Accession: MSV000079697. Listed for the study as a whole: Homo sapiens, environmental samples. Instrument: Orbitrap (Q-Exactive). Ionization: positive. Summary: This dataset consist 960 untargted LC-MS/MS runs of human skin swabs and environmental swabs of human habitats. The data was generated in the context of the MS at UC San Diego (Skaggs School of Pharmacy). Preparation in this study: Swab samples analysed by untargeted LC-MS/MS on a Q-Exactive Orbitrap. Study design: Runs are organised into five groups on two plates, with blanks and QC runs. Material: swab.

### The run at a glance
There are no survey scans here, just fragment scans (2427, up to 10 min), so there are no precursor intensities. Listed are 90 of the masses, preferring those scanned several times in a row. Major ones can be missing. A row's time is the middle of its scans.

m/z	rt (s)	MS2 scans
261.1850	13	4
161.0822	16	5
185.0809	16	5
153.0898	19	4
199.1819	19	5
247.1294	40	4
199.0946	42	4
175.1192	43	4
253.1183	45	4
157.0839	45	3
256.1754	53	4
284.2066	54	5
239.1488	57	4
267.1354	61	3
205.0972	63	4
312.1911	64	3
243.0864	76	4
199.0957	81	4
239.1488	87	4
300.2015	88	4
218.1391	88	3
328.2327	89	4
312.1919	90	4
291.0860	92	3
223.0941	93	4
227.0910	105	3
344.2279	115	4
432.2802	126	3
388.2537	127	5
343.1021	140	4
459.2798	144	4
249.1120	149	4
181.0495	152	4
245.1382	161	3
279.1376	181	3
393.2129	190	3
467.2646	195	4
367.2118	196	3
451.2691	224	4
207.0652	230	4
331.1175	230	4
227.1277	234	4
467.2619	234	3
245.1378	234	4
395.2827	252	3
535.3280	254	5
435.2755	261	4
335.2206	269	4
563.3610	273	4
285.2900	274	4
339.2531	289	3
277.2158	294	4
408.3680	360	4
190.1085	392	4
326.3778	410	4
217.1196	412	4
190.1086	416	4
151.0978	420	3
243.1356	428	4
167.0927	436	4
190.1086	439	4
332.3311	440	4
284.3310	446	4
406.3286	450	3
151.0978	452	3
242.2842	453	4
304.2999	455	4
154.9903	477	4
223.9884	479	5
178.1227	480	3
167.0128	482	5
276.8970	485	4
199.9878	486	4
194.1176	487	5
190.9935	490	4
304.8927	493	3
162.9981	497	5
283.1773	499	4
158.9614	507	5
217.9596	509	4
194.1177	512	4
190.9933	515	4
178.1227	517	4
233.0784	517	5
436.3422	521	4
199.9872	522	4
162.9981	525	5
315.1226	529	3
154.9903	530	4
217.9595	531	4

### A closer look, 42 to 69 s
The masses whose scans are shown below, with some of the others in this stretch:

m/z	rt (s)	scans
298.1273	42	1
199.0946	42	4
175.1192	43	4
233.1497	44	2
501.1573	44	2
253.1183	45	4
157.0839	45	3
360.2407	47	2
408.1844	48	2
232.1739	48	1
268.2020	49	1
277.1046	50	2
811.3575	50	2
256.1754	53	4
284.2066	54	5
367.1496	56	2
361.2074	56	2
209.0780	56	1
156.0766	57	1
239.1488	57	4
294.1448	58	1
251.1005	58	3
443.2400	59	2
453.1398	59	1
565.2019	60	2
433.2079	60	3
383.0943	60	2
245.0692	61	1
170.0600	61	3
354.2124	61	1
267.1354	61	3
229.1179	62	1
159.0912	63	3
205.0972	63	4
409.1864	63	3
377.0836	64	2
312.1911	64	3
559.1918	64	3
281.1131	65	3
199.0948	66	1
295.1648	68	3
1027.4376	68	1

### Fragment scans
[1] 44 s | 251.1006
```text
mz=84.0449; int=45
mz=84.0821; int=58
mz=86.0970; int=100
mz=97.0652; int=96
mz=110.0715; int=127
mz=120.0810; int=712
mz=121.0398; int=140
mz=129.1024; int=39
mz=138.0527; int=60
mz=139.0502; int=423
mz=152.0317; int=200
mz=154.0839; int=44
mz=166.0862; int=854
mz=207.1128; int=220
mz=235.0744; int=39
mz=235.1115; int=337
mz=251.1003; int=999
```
[M+Na]+ of C10H16N2O4; a weak lead is Pyroglutamylvaline, CC(C)C(NC(=O)C1CCC(=O)N1)C(=O)O or something close to it. This ion alone may not settle the call. Estimated probability 0.54.
Fragment ions:
84.0449 = C4H6NO+
86.0970 = C5H12N+
97.0652 = C6H9O+
120.0810 = C8H10N+
121.0398 = C6H5N2O+
129.1024 = C6H13N2O+
138.0527 = C5H9NNaO2+
139.0502 = C6H7N2O2+
152.0317 = C5H7NNaO3+ loss of C5H9NO
154.0839 = C6H13NNaO2+ loss of C4H3NO2
166.0862 = C9H12NO2+ loss of CH4NNaO2
251.1003 = precursor

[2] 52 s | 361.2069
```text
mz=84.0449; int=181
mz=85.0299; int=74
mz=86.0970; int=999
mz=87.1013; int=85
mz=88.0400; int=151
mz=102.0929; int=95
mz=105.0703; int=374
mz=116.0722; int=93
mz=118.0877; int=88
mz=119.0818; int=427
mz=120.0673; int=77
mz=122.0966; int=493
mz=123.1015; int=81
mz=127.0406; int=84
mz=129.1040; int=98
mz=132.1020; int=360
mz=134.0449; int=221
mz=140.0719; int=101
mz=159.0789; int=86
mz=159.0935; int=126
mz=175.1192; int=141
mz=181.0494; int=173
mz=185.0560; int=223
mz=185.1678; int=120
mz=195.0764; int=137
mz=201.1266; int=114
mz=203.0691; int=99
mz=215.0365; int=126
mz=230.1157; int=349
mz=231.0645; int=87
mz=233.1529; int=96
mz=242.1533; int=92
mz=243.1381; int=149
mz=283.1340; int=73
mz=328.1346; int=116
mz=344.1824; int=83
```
Likely formula C15H28N4O6 ([M+H]+, ion C15H29N4O6+). A better scan would help confirm this. Estimated probability 0.89.
Fragment ions:
84.0449 = C4H6NO+
86.0970 = C5H12N+
88.0400 = C3H6NO2+
105.0703 = C8H9+
119.0818 = C4H11N2O2+
122.0966 = C8H12N+
132.1020 = C6H14NO2+
134.0449 = C4H8NO4+
175.1192 = C6H15N4O2+
181.0494 = C9H9O4+
185.0560 = C7H9N2O4+
195.0764 = C9H11N2O3+
243.1381 = C14H17N3O+•
344.1824 = C15H26N3O6+ loss of NH3

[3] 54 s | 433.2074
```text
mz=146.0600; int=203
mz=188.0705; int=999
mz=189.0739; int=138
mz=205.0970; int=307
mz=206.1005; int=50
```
Likely formula C21H28N4O6 ([M+H]+, ion C21H29N4O6+). Estimated probability 0.98.
Fragment ions:
146.0600 = C9H8NO+
188.0705 = C11H10NO2+
205.0970 = C11H13N2O2+

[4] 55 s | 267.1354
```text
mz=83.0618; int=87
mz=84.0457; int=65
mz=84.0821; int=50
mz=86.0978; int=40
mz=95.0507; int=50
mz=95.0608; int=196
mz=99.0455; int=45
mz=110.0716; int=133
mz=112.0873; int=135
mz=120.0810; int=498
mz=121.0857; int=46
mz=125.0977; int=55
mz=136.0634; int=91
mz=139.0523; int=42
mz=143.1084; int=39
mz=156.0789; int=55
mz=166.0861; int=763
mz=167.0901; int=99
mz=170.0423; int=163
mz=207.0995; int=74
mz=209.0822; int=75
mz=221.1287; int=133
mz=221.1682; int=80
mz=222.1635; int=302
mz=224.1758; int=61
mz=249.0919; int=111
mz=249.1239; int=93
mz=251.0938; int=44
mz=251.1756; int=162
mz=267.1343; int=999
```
Fragments with one fitting formula: 120.0810 C8H10N+, 95.0608 C5H7N2+. Possible markers: 120.0810 (phenylalanine immonium).

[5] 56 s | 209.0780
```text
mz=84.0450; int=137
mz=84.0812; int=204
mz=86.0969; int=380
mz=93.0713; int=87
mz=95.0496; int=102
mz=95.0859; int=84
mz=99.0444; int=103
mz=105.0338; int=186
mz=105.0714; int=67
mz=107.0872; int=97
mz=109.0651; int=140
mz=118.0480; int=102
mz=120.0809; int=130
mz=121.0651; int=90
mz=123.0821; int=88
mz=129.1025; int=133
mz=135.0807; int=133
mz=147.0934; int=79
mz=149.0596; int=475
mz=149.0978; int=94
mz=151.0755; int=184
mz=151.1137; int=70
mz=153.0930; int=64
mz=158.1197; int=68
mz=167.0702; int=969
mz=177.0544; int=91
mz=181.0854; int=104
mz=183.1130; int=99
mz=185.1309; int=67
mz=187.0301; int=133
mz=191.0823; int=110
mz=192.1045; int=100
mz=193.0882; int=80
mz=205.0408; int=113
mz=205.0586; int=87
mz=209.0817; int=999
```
Fragments with one fitting formula: 109.0651 C7H9O+, 99.0444 C5H7O2+, 95.0859 C7H11+, 95.0496 C6H7O+.

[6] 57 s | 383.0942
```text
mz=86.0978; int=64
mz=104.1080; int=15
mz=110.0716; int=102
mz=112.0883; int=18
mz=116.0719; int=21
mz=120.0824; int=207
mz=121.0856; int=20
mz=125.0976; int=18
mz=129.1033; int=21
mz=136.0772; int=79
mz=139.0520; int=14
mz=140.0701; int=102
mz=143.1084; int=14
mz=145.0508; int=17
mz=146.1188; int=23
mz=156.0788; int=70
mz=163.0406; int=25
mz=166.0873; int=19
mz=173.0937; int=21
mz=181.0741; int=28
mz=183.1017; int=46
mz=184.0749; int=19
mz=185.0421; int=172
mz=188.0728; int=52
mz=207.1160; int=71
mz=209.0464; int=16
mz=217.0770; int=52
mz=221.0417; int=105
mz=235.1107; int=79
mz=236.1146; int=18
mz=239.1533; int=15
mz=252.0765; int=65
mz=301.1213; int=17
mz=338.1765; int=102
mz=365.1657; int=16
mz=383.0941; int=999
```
Precursor loses C6H10O5 to 221.0417. Fragments with one fitting formula: 166.0873 C9H12NO2+, 129.1033 C6H13N2O+, 104.1080 C5H14NO+.

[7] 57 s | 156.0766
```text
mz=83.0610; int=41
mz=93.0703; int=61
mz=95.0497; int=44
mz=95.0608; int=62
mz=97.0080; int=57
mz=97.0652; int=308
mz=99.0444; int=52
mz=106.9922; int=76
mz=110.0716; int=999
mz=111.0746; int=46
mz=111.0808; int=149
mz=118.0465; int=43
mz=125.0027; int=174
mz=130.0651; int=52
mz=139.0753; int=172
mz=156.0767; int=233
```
Likely histidine, NC(Cc1c[nH]cn1)C(=O)O (C6H9N3O2, [M+H]+). Estimated probability 0.76.
Structure candidates for C6H9N3O2 [M+H]+, most likely first:
histidine, NC(Cc1c[nH]cn1)C(=O)O 0.76
2-(2-amino-1H-imidazol-5-yl)propanoic acid, CC(C(=O)O)c1cnc(N)[nH]1 0.04
other 0.20
Fragment ions:
83.0610 = C4H7N2+ from *Cc1c[nH]cn1
95.0608 = C5H7N2+ loss of CH3NO2
99.0444 = C5H7O2+ loss of CH3N3
110.0716 = C5H8N3+ histidine immonium
156.0767 = precursor

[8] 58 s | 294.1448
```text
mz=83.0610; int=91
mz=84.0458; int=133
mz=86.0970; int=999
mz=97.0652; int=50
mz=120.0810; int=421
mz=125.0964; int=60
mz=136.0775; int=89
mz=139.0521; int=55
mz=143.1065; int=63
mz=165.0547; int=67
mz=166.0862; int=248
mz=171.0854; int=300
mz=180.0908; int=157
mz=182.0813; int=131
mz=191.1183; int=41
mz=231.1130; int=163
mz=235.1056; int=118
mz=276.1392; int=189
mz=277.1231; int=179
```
[M+H]+ of C14H19N3O4; a weak lead is Gln-Phe, NC(=O)CCC(N)C(=O)NC(Cc1ccccc1)C(=O)O or something close to it. Estimated probability 0.51.
Structure candidates for C14H19N3O4 [M+H]+, most likely first:
Gln-Phe, NC(=O)CCC(N)C(=O)NC(Cc1ccccc1)C(=O)O 0.38
other 0.62
Fragment ions:
83.0610 = C4H7N2+
86.0970 = C5H12N+
97.0652 = C6H9O+
120.0810 = C8H10N+
125.0964 = C8H13O+
143.1065 = C8H15O2+
165.0547 = C9H9O3+
166.0862 = C9H12NO2+
182.0813 = C9H12NO3+
191.1183 = C11H15N2O+
231.1130 = C13H15N2O2+ loss of CH5NO2

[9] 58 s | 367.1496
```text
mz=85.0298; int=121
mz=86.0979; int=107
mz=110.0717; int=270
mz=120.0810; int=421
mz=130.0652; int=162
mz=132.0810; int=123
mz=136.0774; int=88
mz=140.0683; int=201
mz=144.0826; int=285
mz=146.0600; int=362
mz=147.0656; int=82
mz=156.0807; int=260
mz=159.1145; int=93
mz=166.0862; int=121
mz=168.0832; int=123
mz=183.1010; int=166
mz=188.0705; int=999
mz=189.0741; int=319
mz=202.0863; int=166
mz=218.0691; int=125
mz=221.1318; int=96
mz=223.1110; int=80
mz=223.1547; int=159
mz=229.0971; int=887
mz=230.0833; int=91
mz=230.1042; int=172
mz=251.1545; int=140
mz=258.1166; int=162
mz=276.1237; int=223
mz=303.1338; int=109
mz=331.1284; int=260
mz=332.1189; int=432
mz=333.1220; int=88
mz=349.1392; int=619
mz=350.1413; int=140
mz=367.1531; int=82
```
Likely 1-beta-D-Glucopyranosyl-L-tryptophan, NC(Cc1cn(C2OC(CO)C(O)C(O)C2O)c2ccccc12)C(=O)O or a close isomer (C17H22N2O7, [M+H]+). Estimated probability 0.82.
Fragment ions:
120.0810 = C8H10N+
130.0652 = C9H8N+
132.0810 = C9H10N+
146.0600 = C9H8NO+
156.0807 = C11H10N+
166.0862 = C9H12NO2+
183.1010 = C10H15O3+
188.0705 = C11H10NO2+
202.0863 = C12H12NO2+
218.0691 = C11H10N2O3+•
223.1110 = C16H15O+
229.0971 = C13H13N2O2+
230.1042 = C13H14N2O2+•
276.1237 = C15H18NO4+ loss of C2H5NO3
303.1338 = C16H19N2O4+ loss of CH2O2 + H2O
331.1284 = C17H19N2O5+ loss of 2 H2O
349.1392 = C17H21N2O6+ loss of H2O
367.1531 = precursor

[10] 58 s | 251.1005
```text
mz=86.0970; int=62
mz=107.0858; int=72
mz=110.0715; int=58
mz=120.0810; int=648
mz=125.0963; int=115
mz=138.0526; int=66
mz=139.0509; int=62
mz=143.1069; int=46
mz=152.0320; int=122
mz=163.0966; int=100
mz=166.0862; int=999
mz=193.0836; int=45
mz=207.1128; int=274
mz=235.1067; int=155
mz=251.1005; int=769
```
Tentative composition C10H16N2NaO4+. A better scan would help confirm this. Estimated probability 0.67.
Structure candidates for C10H16N2O4 [M+Na]+, most likely first:
3-(3,6-dioxo-5-propan-2-ylpiperazin-2-yl)propanoic acid, CC(C)C1NC(=O)C(CCC(=O)O)NC1=O 0.23
other 0.77
Fragment ions:
86.0970 = C5H12N+
107.0858 = C8H11+
120.0810 = C8H10N+
125.0963 = C8H13O+
138.0526 = C5H9NNaO2+
139.0509 = C6H7N2O2+
143.1069 = C8H15O2+
152.0320 = C5H7NNaO3+ loss of C5H9NO
163.0966 = C7H15O4+ loss of C3HN2Na
166.0862 = C9H12NO2+ loss of CH4NNaO2
193.0836 = C9H14NaO3+ loss of CH2N2O
251.1005 = precursor

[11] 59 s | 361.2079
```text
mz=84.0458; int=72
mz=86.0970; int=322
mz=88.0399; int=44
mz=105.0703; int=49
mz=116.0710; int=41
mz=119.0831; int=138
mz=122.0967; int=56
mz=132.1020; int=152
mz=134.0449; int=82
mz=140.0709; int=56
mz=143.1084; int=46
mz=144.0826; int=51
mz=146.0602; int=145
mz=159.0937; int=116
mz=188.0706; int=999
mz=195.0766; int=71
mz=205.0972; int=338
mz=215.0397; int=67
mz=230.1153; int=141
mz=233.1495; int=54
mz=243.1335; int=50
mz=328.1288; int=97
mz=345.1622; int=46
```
Fragments with one fitting formula: 140.0709 C7H10NO2+, 122.0967 C8H12N+, 86.0970 C5H12N+. Possible markers: 86.0970 (leucine or isoleucine immonium).

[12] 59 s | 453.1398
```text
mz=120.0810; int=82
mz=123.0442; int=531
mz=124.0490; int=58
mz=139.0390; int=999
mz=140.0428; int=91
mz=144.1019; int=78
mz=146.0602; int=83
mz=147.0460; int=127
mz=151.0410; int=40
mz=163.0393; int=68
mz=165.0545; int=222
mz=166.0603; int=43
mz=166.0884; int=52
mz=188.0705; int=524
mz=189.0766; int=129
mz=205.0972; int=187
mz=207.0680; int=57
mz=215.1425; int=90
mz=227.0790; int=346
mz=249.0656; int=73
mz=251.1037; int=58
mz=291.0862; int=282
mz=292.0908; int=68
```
Likely formula C21H24O11 ([M+H]+, ion C21H25O11+). Estimated probability 0.93.
Structure candidates for C21H24O11 [M+H]+, most likely first:
Catechin 7-O-glucopyranoside, OCC1OC(Oc2cc(O)c3c(c2)OC(c2ccc(O)c(O)c2)C(O)C3)C(O)C(O)C1O 0.50
Catechin-5-O-glucoside, OCC1OC(Oc2cc(O)cc3c2CC(O)C(c2ccc(O)c(O)c2)O3)C(O)C(O)C1O 0.17
Catechin 4'-O-glucopyranoside, OCC1OC(Oc2ccc(C3Oc4cc(O)cc(O)c4CC3O)cc2O)C(O)C(O)C1O 0.07
Catechin 3'-glucoside, OCC1OC(Oc2cc(C3Oc4cc(O)cc(O)c4CC3O)ccc2O)C(O)C(O)C1O 0.05
other 0.21
Fragment ions:
123.0442 = C7H7O2+
139.0390 = C7H7O3+
163.0393 = C9H7O3+
165.0545 = C9H9O3+
215.1425 = C15H19O+
291.0862 = C15H15O6+

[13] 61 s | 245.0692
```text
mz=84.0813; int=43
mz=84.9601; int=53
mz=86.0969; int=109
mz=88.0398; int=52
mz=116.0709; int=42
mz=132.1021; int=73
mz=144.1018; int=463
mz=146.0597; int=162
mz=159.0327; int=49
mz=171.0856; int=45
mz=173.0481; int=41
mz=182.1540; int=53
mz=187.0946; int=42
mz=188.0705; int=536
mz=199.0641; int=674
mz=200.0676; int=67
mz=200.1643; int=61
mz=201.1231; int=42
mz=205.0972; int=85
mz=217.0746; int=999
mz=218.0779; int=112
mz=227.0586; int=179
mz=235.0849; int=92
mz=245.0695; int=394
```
Likely calcium adduct ion: CaC10H16NO2Na+. Estimated probability 0.51.

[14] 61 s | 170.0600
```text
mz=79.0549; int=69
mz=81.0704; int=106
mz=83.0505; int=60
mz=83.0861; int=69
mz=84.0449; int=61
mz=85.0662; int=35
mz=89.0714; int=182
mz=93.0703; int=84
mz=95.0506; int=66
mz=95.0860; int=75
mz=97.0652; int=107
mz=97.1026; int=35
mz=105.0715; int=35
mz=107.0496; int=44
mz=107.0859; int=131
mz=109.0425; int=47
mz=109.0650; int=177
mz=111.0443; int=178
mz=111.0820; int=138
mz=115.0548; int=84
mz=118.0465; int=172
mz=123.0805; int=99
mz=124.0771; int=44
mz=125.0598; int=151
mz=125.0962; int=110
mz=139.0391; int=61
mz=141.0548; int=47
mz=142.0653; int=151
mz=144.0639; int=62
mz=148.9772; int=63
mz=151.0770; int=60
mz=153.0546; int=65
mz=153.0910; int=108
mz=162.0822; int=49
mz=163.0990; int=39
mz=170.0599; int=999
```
Composition C11H8NO+; not identified further. This ion alone may not settle the call. Much of the strong signal is not assigned to this ion.

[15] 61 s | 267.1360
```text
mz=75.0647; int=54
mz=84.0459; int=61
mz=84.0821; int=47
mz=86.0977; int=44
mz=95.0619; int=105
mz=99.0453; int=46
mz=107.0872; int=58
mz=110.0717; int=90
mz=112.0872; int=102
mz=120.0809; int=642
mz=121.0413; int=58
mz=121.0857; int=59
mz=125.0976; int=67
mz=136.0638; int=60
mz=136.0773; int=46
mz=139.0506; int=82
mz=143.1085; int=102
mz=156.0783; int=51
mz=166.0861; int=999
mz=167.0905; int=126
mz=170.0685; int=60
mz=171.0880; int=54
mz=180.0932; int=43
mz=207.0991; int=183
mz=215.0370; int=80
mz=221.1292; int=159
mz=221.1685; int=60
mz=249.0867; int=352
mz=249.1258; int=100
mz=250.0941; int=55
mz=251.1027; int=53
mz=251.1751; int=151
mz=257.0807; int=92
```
Precursor loses H2O to 249.1258. Fragments with one fitting formula: 120.0809 C8H10N+. Possible markers: 120.0809 (phenylalanine immonium).

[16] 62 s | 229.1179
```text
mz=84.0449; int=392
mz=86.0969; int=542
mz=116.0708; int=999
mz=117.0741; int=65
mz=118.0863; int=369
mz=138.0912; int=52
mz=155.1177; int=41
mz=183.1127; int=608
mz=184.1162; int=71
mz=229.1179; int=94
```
This mass peaks at the same time as that of scan 1, and together they fit one molecule, C10H16N2O4, as [M+Na]+ there and [M+H]+ here. C10H16N2O4, [M+H]+: Pyroglutamylvaline or an isomer (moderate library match). CC(C)C(NC(=O)C1CCC(=O)N1)C(=O)O.
Fragment ions:
84.0449 = C4H6NO+
86.0969 = C5H12N+
116.0708 = C5H10NO2+
118.0863 = C5H12NO2+
138.0912 = C8H12NO+ loss of C2H5NO3
155.1177 = C8H15N2O+ loss of C2H2O3
183.1127 = C9H15N2O2+ loss of CH2O2
229.1179 = precursor

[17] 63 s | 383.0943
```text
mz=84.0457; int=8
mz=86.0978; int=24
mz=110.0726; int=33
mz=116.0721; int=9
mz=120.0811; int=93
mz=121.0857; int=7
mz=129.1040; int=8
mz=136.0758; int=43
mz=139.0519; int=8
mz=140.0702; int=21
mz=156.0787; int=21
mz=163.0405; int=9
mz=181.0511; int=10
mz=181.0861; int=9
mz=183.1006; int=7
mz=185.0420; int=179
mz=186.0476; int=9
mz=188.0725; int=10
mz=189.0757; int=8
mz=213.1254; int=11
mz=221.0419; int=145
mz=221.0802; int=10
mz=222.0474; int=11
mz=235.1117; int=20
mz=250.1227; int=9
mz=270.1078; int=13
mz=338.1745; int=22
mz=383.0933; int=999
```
Precursor loses C6H10O5 to 221.0419. Fragments with one fitting formula: 120.0811 C8H10N+. Possible markers: 120.0811 (phenylalanine immonium).

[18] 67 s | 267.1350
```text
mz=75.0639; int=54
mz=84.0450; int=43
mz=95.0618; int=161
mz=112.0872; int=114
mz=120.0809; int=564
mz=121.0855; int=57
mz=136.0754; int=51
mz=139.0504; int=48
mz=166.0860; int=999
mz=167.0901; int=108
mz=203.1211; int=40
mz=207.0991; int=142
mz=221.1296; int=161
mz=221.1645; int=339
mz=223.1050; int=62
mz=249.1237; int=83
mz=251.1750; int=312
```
Precursor loses CH2O2 to 221.1296. Fragments with one fitting formula: 120.0809 C8H10N+. Possible markers: 120.0809 (phenylalanine immonium).

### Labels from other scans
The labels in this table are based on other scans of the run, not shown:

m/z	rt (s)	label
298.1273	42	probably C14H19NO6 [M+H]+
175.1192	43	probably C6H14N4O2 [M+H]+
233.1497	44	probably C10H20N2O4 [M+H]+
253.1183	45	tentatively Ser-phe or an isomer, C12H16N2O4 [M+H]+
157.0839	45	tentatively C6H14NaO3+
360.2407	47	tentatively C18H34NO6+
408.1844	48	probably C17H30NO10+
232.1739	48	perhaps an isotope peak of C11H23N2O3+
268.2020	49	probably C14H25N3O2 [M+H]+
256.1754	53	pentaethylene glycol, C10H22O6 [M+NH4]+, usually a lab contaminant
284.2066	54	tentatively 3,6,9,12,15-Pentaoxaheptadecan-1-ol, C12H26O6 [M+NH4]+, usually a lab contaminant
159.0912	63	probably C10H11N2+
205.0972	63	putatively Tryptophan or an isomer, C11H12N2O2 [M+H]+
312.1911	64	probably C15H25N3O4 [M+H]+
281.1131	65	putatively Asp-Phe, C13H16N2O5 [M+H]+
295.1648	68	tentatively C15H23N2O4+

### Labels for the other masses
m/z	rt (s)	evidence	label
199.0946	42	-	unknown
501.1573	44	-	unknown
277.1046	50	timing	probably [M+K]+ of the molecule that gives 256.1754 (pentaethylene glycol), usually a lab contaminant
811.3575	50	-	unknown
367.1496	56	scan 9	likely 1-beta-D-Glucopyranosyl-L-tryptophan or an isomer, C17H22N2O7 [M+H]+
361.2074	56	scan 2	probably C15H28N4O6 [M+H]+
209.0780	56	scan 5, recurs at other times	unknown (perhaps background, or a peak's tail)
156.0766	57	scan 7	likely histidine, C6H9N3O2 [M+H]+
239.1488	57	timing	probably [M+H]+ of the molecule that gives 256.1754 (pentaethylene glycol), usually a lab contaminant
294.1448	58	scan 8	tentatively Gln-Phe or an isomer, C14H19N3O4 [M+H]+
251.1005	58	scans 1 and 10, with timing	probably [M+Na]+ of the molecule that gives 229.1179 (tentatively Pyroglutamylvaline or an isomer)
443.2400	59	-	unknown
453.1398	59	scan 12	probably C21H24O11 [M+H]+
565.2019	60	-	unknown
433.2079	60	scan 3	probably C21H28N4O6 [M+H]+
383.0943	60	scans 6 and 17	unknown
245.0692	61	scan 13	probably a calcium adduct ion
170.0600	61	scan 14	probably C11H8NO+ (the spectrum may be mixed)
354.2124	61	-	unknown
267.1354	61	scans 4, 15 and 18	unknown
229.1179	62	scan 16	tentatively Pyroglutamylvaline or an isomer, C10H16N2O4 [M+H]+
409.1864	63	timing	probably [2M+H]+ of the molecule that gives 205.0972 (putatively Tryptophan or an isomer)
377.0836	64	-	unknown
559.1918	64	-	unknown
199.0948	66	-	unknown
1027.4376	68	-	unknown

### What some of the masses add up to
- At 53 s, 3 masses probably come from one molecule, pentaethylene glycol (C10H22O6), usually a lab contaminant: 256.1754 [M+NH4]+, 239.1488 [M+H]+ and 277.1046 [M+K]+.
- At 62 s, 2 masses probably come from one molecule, tentatively Pyroglutamylvaline or an isomer (C10H16N2O4): 229.1179 [M+H]+ and 251.1005 [M+Na]+.
- At 63 s, 2 masses probably come from one molecule, putatively Tryptophan or an isomer (C11H12N2O2): 205.0972 [M+H]+ and 409.1864 [2M+H]+.